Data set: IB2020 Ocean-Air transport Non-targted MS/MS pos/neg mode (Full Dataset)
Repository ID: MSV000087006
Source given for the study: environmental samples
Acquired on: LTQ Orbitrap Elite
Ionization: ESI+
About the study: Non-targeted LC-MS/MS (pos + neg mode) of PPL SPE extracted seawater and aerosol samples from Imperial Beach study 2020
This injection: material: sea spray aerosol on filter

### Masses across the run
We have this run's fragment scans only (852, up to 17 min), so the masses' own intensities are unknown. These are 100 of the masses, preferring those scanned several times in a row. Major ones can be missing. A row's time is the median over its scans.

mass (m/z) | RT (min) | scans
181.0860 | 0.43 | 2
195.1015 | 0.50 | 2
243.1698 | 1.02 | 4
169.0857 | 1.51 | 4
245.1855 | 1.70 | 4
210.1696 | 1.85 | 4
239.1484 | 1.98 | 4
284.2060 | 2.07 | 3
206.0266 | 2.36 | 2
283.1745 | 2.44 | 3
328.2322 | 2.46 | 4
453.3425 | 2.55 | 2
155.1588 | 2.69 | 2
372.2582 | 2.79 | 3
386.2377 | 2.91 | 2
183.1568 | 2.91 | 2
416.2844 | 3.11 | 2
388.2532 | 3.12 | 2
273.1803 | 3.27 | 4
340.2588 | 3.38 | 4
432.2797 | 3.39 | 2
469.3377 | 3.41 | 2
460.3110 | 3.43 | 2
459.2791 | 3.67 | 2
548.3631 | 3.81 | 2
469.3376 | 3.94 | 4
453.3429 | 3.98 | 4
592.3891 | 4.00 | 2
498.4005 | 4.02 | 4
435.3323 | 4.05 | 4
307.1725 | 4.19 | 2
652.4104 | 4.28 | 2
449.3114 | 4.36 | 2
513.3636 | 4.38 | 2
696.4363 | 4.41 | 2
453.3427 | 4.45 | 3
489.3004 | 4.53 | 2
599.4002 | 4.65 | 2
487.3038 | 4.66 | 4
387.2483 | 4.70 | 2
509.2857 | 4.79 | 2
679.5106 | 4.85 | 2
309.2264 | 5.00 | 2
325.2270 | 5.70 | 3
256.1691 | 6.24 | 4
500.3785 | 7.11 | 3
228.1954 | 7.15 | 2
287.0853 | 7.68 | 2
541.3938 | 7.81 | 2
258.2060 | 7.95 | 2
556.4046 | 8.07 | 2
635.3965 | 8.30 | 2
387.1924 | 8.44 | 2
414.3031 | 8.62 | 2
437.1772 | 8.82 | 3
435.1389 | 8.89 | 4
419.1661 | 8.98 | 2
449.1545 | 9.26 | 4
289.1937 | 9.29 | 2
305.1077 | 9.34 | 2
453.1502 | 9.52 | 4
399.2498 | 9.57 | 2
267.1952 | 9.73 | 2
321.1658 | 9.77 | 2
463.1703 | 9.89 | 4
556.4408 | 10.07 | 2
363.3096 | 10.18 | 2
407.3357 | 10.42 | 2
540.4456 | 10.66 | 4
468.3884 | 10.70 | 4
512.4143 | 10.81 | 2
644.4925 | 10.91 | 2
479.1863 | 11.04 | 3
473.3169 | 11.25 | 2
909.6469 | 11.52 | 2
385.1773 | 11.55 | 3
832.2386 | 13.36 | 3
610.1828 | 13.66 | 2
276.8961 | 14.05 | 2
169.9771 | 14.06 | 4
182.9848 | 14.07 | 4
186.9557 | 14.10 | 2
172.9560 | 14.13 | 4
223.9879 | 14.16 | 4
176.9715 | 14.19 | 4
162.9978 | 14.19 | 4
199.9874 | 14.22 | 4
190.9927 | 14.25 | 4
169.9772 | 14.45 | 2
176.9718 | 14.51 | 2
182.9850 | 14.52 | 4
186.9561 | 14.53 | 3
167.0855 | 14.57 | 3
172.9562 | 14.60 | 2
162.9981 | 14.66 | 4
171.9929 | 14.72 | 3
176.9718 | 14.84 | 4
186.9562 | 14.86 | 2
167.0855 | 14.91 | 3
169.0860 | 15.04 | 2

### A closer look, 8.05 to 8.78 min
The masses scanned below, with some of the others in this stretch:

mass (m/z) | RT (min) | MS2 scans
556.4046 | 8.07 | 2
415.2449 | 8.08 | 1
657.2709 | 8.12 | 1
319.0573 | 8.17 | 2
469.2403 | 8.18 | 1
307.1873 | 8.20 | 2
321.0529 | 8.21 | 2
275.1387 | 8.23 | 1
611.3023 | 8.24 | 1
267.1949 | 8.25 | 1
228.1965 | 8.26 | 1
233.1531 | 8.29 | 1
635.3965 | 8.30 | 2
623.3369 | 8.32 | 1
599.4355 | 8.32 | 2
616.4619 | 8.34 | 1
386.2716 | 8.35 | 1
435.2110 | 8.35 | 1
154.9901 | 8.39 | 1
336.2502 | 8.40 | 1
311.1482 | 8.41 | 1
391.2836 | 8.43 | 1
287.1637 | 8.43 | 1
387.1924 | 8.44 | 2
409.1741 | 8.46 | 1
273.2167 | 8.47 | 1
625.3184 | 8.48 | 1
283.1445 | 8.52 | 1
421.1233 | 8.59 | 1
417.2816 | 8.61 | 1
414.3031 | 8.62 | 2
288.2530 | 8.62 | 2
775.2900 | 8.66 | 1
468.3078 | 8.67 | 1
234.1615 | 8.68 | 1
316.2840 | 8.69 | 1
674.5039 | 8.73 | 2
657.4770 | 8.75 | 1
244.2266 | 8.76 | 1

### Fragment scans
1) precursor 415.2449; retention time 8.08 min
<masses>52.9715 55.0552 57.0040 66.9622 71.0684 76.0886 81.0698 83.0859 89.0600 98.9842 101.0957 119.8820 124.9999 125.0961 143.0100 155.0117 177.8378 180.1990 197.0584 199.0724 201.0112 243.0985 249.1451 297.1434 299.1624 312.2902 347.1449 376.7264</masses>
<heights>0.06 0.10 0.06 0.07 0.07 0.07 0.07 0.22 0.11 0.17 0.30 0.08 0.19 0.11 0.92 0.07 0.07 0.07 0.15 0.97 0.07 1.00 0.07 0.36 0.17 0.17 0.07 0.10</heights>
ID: C18H39O8P, [M+H]+: CCCCOCCOP(=O)(OCCOCCCC)OCCOCCC(C)O or an isomer (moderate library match).
Fragment ions: m/z 243.0985 C8H20O6P+; m/z 199.0724 C6H16O5P+; m/z 143.0100 C2H8O5P+; m/z 124.9999 C2H6O4P+; m/z 101.0957 C6H13O+; m/z 98.9842 H4O4P+; m/z 89.0600 C4H9O2+; m/z 83.0859 C6H11+; m/z 81.0698 C6H9+

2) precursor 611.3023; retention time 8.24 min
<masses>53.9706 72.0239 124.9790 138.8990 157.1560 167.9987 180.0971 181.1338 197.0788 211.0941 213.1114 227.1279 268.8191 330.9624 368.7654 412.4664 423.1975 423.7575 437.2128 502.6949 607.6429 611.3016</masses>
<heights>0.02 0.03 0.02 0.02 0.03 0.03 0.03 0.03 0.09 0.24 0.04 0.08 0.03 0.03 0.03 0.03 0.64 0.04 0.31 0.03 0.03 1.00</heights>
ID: Likely formula C29H48O12 ([M+Na]+, ion C29H48NaO12+). This scan alone may not settle the call. Estimated probability 0.77.
Fragment ions: m/z 611.3016 precursor; m/z 437.2128 C21H34NaO8+; m/z 423.1975 C20H32NaO8+; m/z 227.1279 C12H19O4+; m/z 213.1114 C11H17O4+; m/z 211.0941 C9H16NaO4+

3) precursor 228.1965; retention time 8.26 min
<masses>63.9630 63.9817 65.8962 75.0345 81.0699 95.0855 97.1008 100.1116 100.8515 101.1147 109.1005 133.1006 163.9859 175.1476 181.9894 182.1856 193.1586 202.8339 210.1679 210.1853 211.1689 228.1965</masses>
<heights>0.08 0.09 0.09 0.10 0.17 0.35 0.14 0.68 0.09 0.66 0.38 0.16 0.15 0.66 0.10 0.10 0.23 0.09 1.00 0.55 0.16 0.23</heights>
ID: Mass differences fit H2O to 210.1853, H2O + NH3 to 193.1586. Fragments with one fitting formula: 109.1005 C8H13+, 100.1116 C6H14N+, 97.1008 C7H13+, 95.0855 C7H11+, 81.0699 C6H9+. Formula: undetermined. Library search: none.

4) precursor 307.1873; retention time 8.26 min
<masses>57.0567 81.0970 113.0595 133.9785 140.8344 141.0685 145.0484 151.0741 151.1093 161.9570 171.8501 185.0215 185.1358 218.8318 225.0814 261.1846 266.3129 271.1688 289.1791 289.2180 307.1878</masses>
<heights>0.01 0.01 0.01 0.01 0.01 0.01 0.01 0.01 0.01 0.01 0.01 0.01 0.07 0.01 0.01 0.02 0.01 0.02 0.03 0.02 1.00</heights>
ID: Ion formula C16H28NaO4+; adduct and structure open. This scan alone may not settle the call.

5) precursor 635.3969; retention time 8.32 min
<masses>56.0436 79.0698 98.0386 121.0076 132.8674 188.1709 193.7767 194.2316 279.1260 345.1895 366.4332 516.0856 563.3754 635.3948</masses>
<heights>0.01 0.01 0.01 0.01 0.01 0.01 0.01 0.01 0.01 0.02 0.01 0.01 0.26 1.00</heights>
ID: Likely formula C30H60O12 ([M+Na]+, ion C30H60NaO12+). Another ion of the same compound would help confirm this. Estimated probability 0.87.
Fragment ions: m/z 635.3948 precursor; m/z 345.1895 C17H29O7+

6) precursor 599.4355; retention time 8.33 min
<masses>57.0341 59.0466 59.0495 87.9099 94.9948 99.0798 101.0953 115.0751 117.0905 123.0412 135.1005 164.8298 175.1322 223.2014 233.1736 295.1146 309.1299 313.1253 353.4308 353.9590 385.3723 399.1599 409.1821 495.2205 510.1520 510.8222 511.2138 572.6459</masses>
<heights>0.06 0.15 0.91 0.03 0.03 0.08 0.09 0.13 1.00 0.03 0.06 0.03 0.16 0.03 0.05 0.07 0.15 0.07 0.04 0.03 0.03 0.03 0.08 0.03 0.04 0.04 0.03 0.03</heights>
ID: Likely PPG (10), CC(O)COC(C)COC(C)COC(C)COC(C)COC(C)COC(C)COC(C)COC(C)COC(C)CO or a close isomer (C30H62O11, [M+H]+). Estimated probability 0.84. Likely class: Organooxygen compounds.
Candidates for C30H62O11 [M+H]+, with the chance of each: PPG (10), CC(O)COC(C)COC(C)COC(C)COC(C)COC(C)COC(C)COC(C)COC(C)COC(C)CO, p=0.36; something else, p=0.64
Fragment ions: m/z 233.1736 C12H25O4+; m/z 175.1322 C9H19O3+; m/z 135.1005 C6H15O3+; m/z 117.0905 C6H13O2+; m/z 115.0751 C6H11O2+; m/z 101.0953 C6H13O+; m/z 99.0798 C6H11O+; m/z 59.0495 C3H7O+; m/z 57.0341 C3H5O+

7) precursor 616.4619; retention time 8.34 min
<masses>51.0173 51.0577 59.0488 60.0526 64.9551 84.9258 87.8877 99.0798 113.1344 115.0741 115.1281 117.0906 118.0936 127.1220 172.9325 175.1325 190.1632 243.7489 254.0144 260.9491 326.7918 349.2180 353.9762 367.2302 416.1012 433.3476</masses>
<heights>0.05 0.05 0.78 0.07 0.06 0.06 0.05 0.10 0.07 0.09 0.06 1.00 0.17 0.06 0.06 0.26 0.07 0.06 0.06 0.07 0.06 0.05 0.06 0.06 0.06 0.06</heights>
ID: Comes out with scan 6, and together they fit one molecule, C30H62O11, as [M+H]+ there and [M+NH4]+ here. [M+NH4]+ of C30H62O11, probably PPG (10), CC(O)COC(C)COC(C)COC(C)COC(C)COC(C)COC(C)COC(C)COC(C)COC(C)CO. Estimated probability 0.82. Likely class: Organooxygen compounds.
Candidates for C30H62O11 [M+NH4]+, with the chance of each: PPG (10), CC(O)COC(C)COC(C)COC(C)COC(C)COC(C)COC(C)COC(C)COC(C)COC(C)CO, p=0.82; something else, p=0.18
Fragment ions: m/z 175.1325 C9H19O3+; m/z 117.0906 C6H13O2+; m/z 115.0741 C6H11O2+; m/z 99.0798 C6H11O+; m/z 59.0488 C3H7O+

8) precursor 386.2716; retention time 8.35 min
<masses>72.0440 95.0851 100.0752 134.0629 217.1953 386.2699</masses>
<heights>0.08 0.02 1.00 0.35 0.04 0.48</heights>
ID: Formula candidates: C21H40NO3S+ 0.84. If right, neutral C21H39NO3S, [M+H]+. Assuming C21H40NO3S+: peaks explained: 134.0629 C5H12NOS+, 100.0752 C5H10NO+, 72.0440 C3H6NO+. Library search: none.

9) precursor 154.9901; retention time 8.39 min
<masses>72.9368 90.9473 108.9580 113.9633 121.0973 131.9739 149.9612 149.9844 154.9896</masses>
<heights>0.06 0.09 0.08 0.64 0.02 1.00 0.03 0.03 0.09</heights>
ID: Reads as inorganic or metal-containing ion. Estimated probability 0.80.

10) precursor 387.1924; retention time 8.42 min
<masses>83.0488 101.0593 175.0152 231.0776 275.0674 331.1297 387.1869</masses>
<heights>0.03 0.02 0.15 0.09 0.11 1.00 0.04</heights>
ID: Ion formula probably C21H32KO4+. Another ion of the same compound would help confirm this. Estimated probability 0.67.
Fragment ions: m/z 331.1297 C17H24KO4+; m/z 275.0674 C13H16KO4+; m/z 231.0776 C12H16KO2+; m/z 175.0152 C8H8KO2+

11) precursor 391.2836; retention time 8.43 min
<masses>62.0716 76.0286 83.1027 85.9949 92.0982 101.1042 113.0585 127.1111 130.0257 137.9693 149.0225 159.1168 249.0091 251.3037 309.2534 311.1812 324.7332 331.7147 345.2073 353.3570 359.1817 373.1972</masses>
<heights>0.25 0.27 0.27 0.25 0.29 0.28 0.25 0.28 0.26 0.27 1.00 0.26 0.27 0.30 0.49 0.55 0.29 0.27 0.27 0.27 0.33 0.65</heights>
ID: Likely formula C24H38O4 ([M+H]+, ion C24H39O4+).

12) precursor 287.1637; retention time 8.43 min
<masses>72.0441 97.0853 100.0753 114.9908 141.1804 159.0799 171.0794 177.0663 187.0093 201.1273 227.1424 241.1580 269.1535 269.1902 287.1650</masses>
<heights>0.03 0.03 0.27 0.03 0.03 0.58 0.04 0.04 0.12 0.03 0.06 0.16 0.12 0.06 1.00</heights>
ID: Likely formula C18H22O3 ([M+H]+, ion C18H23O3+). Estimated probability 0.71.
Candidates, with the chance of each: Cc1ccc2c(c1)C(=O)CC1C(C)(C(=O)O)CCCC21C as [M+H]+, p=0.07; CC1(C(=O)O)CCCC2(C)c3cc(O)c(CO)cc3CCC12 as [M+H-H2O]+, p=0.03; something else, p=0.90
Fragment ions: m/z 287.1650 precursor; m/z 269.1535 C18H21O2+; m/z 241.1580 C17H21O+; m/z 227.1424 C16H19O+; m/z 201.1273 C14H17O+; m/z 171.0794 C12H11O+; m/z 159.0799 C11H11O+

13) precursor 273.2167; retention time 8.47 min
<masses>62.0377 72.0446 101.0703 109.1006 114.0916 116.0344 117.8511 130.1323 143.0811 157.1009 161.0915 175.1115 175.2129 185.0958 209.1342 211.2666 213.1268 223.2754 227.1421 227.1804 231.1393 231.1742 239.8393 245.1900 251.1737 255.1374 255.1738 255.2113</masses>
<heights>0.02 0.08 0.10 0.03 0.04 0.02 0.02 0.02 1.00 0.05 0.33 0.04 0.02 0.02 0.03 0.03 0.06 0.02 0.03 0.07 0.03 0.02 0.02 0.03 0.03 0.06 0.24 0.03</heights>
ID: Likely formula C14H28N2O3 ([M+H]+, ion C14H29N2O3+). Estimated probability 0.82.
Fragment ions: m/z 161.0915 C6H13N2O3+; m/z 143.0811 C6H11N2O2+; m/z 101.0703 C4H9N2O+; m/z 72.0446 C3H6NO+

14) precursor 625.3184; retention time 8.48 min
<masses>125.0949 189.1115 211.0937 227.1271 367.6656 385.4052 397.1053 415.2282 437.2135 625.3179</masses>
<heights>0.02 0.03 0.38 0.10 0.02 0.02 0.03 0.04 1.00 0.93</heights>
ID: Ion formula probably C30H50NaO12+.
Fragment ions: m/z 625.3179 precursor; m/z 437.2135 C21H34NaO8+; m/z 415.2282 C19H36NaO8+; m/z 227.1271 C12H19O4+; m/z 211.0937 C9H16NaO4+

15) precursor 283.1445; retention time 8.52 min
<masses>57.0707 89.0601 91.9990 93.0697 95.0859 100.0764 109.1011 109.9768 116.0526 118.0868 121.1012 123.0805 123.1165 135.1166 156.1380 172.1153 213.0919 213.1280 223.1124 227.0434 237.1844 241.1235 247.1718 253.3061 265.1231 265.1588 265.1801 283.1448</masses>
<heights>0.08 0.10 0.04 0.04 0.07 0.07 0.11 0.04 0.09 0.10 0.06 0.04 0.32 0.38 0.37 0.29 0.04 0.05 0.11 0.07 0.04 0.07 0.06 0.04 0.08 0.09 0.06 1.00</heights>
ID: Fragments with one fitting formula: 135.1166 C10H15+, 123.1165 C9H15+, 123.0805 C8H11O+, 121.1012 C9H13+, 109.1011 C8H13+, 93.0697 C7H9+. Formula: undetermined. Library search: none.

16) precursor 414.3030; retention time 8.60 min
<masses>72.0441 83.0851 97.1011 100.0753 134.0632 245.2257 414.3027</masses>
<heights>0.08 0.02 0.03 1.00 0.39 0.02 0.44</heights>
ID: Formula candidates: C23H44NO3S+ 0.79. If right, neutral C23H43NO3S, [M+H]+. Assuming C23H44NO3S+: peaks explained: 134.0632 C5H12NOS+, 100.0753 C5H10NO+, 72.0441 C3H6NO+. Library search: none.

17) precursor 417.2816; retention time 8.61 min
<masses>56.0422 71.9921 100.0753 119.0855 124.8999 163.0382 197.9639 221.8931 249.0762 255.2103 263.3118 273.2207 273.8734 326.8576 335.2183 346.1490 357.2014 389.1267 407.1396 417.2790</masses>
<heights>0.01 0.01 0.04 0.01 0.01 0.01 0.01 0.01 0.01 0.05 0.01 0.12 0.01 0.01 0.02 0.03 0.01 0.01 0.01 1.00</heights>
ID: Ion formula probably C20H42NaO7+. Another ion of the same compound would help confirm this.

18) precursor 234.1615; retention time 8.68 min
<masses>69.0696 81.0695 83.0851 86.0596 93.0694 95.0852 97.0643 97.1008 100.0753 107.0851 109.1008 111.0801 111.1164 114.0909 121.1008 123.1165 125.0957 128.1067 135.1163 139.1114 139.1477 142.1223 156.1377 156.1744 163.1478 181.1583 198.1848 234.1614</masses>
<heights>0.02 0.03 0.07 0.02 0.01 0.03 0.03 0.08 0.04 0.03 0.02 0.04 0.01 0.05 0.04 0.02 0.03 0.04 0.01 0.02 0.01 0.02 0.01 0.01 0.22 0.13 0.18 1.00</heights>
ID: Ion formula probably C12H25ClNO+. Estimated probability 0.79.
Fragment ions: m/z 234.1614 precursor; m/z 198.1848 C12H24NO+; m/z 156.1744 C10H22N+; m/z 156.1377 C9H18NO+; m/z 142.1223 C8H16NO+; m/z 139.1477 C10H19+; m/z 128.1067 C7H14NO+; m/z 125.0957 C8H13O+; m/z 123.1165 C9H15+; m/z 121.1008 C9H13+; m/z 114.0909 C6H12NO+; m/z 111.1164 C8H15+; m/z 111.0801 C7H11O+; m/z 109.1008 C8H13+; m/z 107.0851 C8H11+; m/z 100.0753 C5H10NO+; m/z 97.1008 C7H13+; m/z 97.0643 C6H9O+; m/z 95.0852 C7H11+; m/z 93.0694 C7H9+; m/z 86.0596 C4H8NO+; m/z 83.0851 C6H11+; m/z 81.0695 C6H9+; m/z 69.0696 C5H9+

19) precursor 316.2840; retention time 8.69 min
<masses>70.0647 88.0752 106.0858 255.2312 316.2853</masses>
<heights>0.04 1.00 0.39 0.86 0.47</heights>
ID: Likely N,N-bis(2-hydroxyethyl)tetradecanamide, CCCCCCCCCCCCCC(=O)N(CCO)CCO or a close isomer (C18H37NO3, [M+H]+). Estimated probability 0.72. Likely class: Fatty Acyls.
Fragment ions: m/z 316.2853 precursor; m/z 255.2312 C16H31O2+; m/z 106.0858 C4H12NO2+; m/z 88.0752 C4H10NO+; m/z 70.0647 C4H8N+

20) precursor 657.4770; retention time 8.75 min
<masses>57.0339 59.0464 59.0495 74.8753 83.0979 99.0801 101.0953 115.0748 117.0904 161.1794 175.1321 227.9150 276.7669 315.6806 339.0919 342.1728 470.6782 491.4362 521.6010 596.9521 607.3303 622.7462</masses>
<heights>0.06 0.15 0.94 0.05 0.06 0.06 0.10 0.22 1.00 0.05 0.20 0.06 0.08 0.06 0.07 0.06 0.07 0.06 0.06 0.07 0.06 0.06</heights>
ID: [M+H]+ of C33H68O12, probably PPG (11), CC(O)COC(C)COC(C)COC(C)COC(C)COC(C)COC(C)COC(C)COC(C)COC(C)COC(C)CO. Estimated probability 0.86. Likely class: Organooxygen compounds.
Candidates for C33H68O12 [M+H]+, with the chance of each: PPG (11), CC(O)COC(C)COC(C)COC(C)COC(C)COC(C)COC(C)COC(C)COC(C)COC(C)COC(C)CO, p=0.86; something else, p=0.14
Fragment ions: m/z 175.1321 C9H19O3+; m/z 117.0904 C6H13O2+; m/z 115.0748 C6H11O2+; m/z 101.0953 C6H13O+; m/z 99.0801 C6H11O+; m/z 59.0495 C3H7O+; m/z 57.0339 C3H5O+

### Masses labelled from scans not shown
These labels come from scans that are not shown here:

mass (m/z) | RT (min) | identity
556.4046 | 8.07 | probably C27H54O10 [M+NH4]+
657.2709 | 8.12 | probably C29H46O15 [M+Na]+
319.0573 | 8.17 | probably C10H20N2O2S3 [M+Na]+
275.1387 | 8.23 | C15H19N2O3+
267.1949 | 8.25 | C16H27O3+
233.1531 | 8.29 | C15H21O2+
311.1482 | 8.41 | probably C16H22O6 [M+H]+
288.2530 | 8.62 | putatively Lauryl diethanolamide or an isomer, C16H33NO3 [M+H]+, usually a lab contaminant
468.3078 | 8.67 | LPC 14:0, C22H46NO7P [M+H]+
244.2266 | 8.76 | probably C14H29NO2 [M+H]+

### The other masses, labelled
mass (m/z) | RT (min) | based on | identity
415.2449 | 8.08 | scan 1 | tentatively CCCCOCCOP(=O)(OCCOCCCC)OCCOCCC(C)O or an isomer, C18H39O8P [M+H]+, usually a lab contaminant
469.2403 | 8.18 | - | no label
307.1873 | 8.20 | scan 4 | probably C16H28NaO4+
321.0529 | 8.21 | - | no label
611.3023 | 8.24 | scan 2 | probably C29H48O12 [M+Na]+
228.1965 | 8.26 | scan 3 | no label
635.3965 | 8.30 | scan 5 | probably C30H60O12 [M+Na]+
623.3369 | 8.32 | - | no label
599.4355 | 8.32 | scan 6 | likely PPG (10) or an isomer, C30H62O11 [M+H]+, usually a lab contaminant
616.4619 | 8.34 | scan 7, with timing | probably [M+NH4]+ of the molecule that gives 599.4355 (likely PPG (10) or an isomer), usually a lab contaminant
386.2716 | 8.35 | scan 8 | no label
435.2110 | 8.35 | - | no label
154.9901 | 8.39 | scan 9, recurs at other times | probably an inorganic or metal-containing ion (perhaps background, or a peak's tail)
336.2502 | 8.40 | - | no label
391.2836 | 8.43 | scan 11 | probably C24H38O4 [M+H]+
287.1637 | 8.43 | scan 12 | probably C18H22O3 [M+H]+
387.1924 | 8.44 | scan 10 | tentatively C21H32KO4+
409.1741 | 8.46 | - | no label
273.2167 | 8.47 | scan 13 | probably C14H28N2O3 [M+H]+
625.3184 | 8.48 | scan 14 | tentatively C30H50NaO12+
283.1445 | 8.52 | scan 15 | no label
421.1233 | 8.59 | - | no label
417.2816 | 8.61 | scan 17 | tentatively C20H42NaO7+
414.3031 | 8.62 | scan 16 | no label
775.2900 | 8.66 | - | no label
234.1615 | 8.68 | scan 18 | tentatively C12H25ClNO+
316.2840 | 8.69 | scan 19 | likely N,N-bis(2-hydroxyethyl)tetradecanamide or an isomer, C18H37NO3 [M+H]+, usually a lab contaminant
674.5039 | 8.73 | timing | probably [M+NH4]+ of the molecule that gives 657.4770 (likely PPG (11)), usually a lab contaminant
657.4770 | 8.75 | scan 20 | likely PPG (11), C33H68O12 [M+H]+, usually a lab contaminant

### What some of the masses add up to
- At 8.32 min, 2 masses probably come from one molecule, likely PPG (10) or an isomer (C30H62O11), usually a lab contaminant: 599.4355 [M+H]+ and 616.4619 [M+NH4]+.
- At 8.75 min, 2 masses probably come from one molecule, likely PPG (11) (C33H68O12), usually a lab contaminant: 657.4770 [M+H]+ and 674.5039 [M+NH4]+.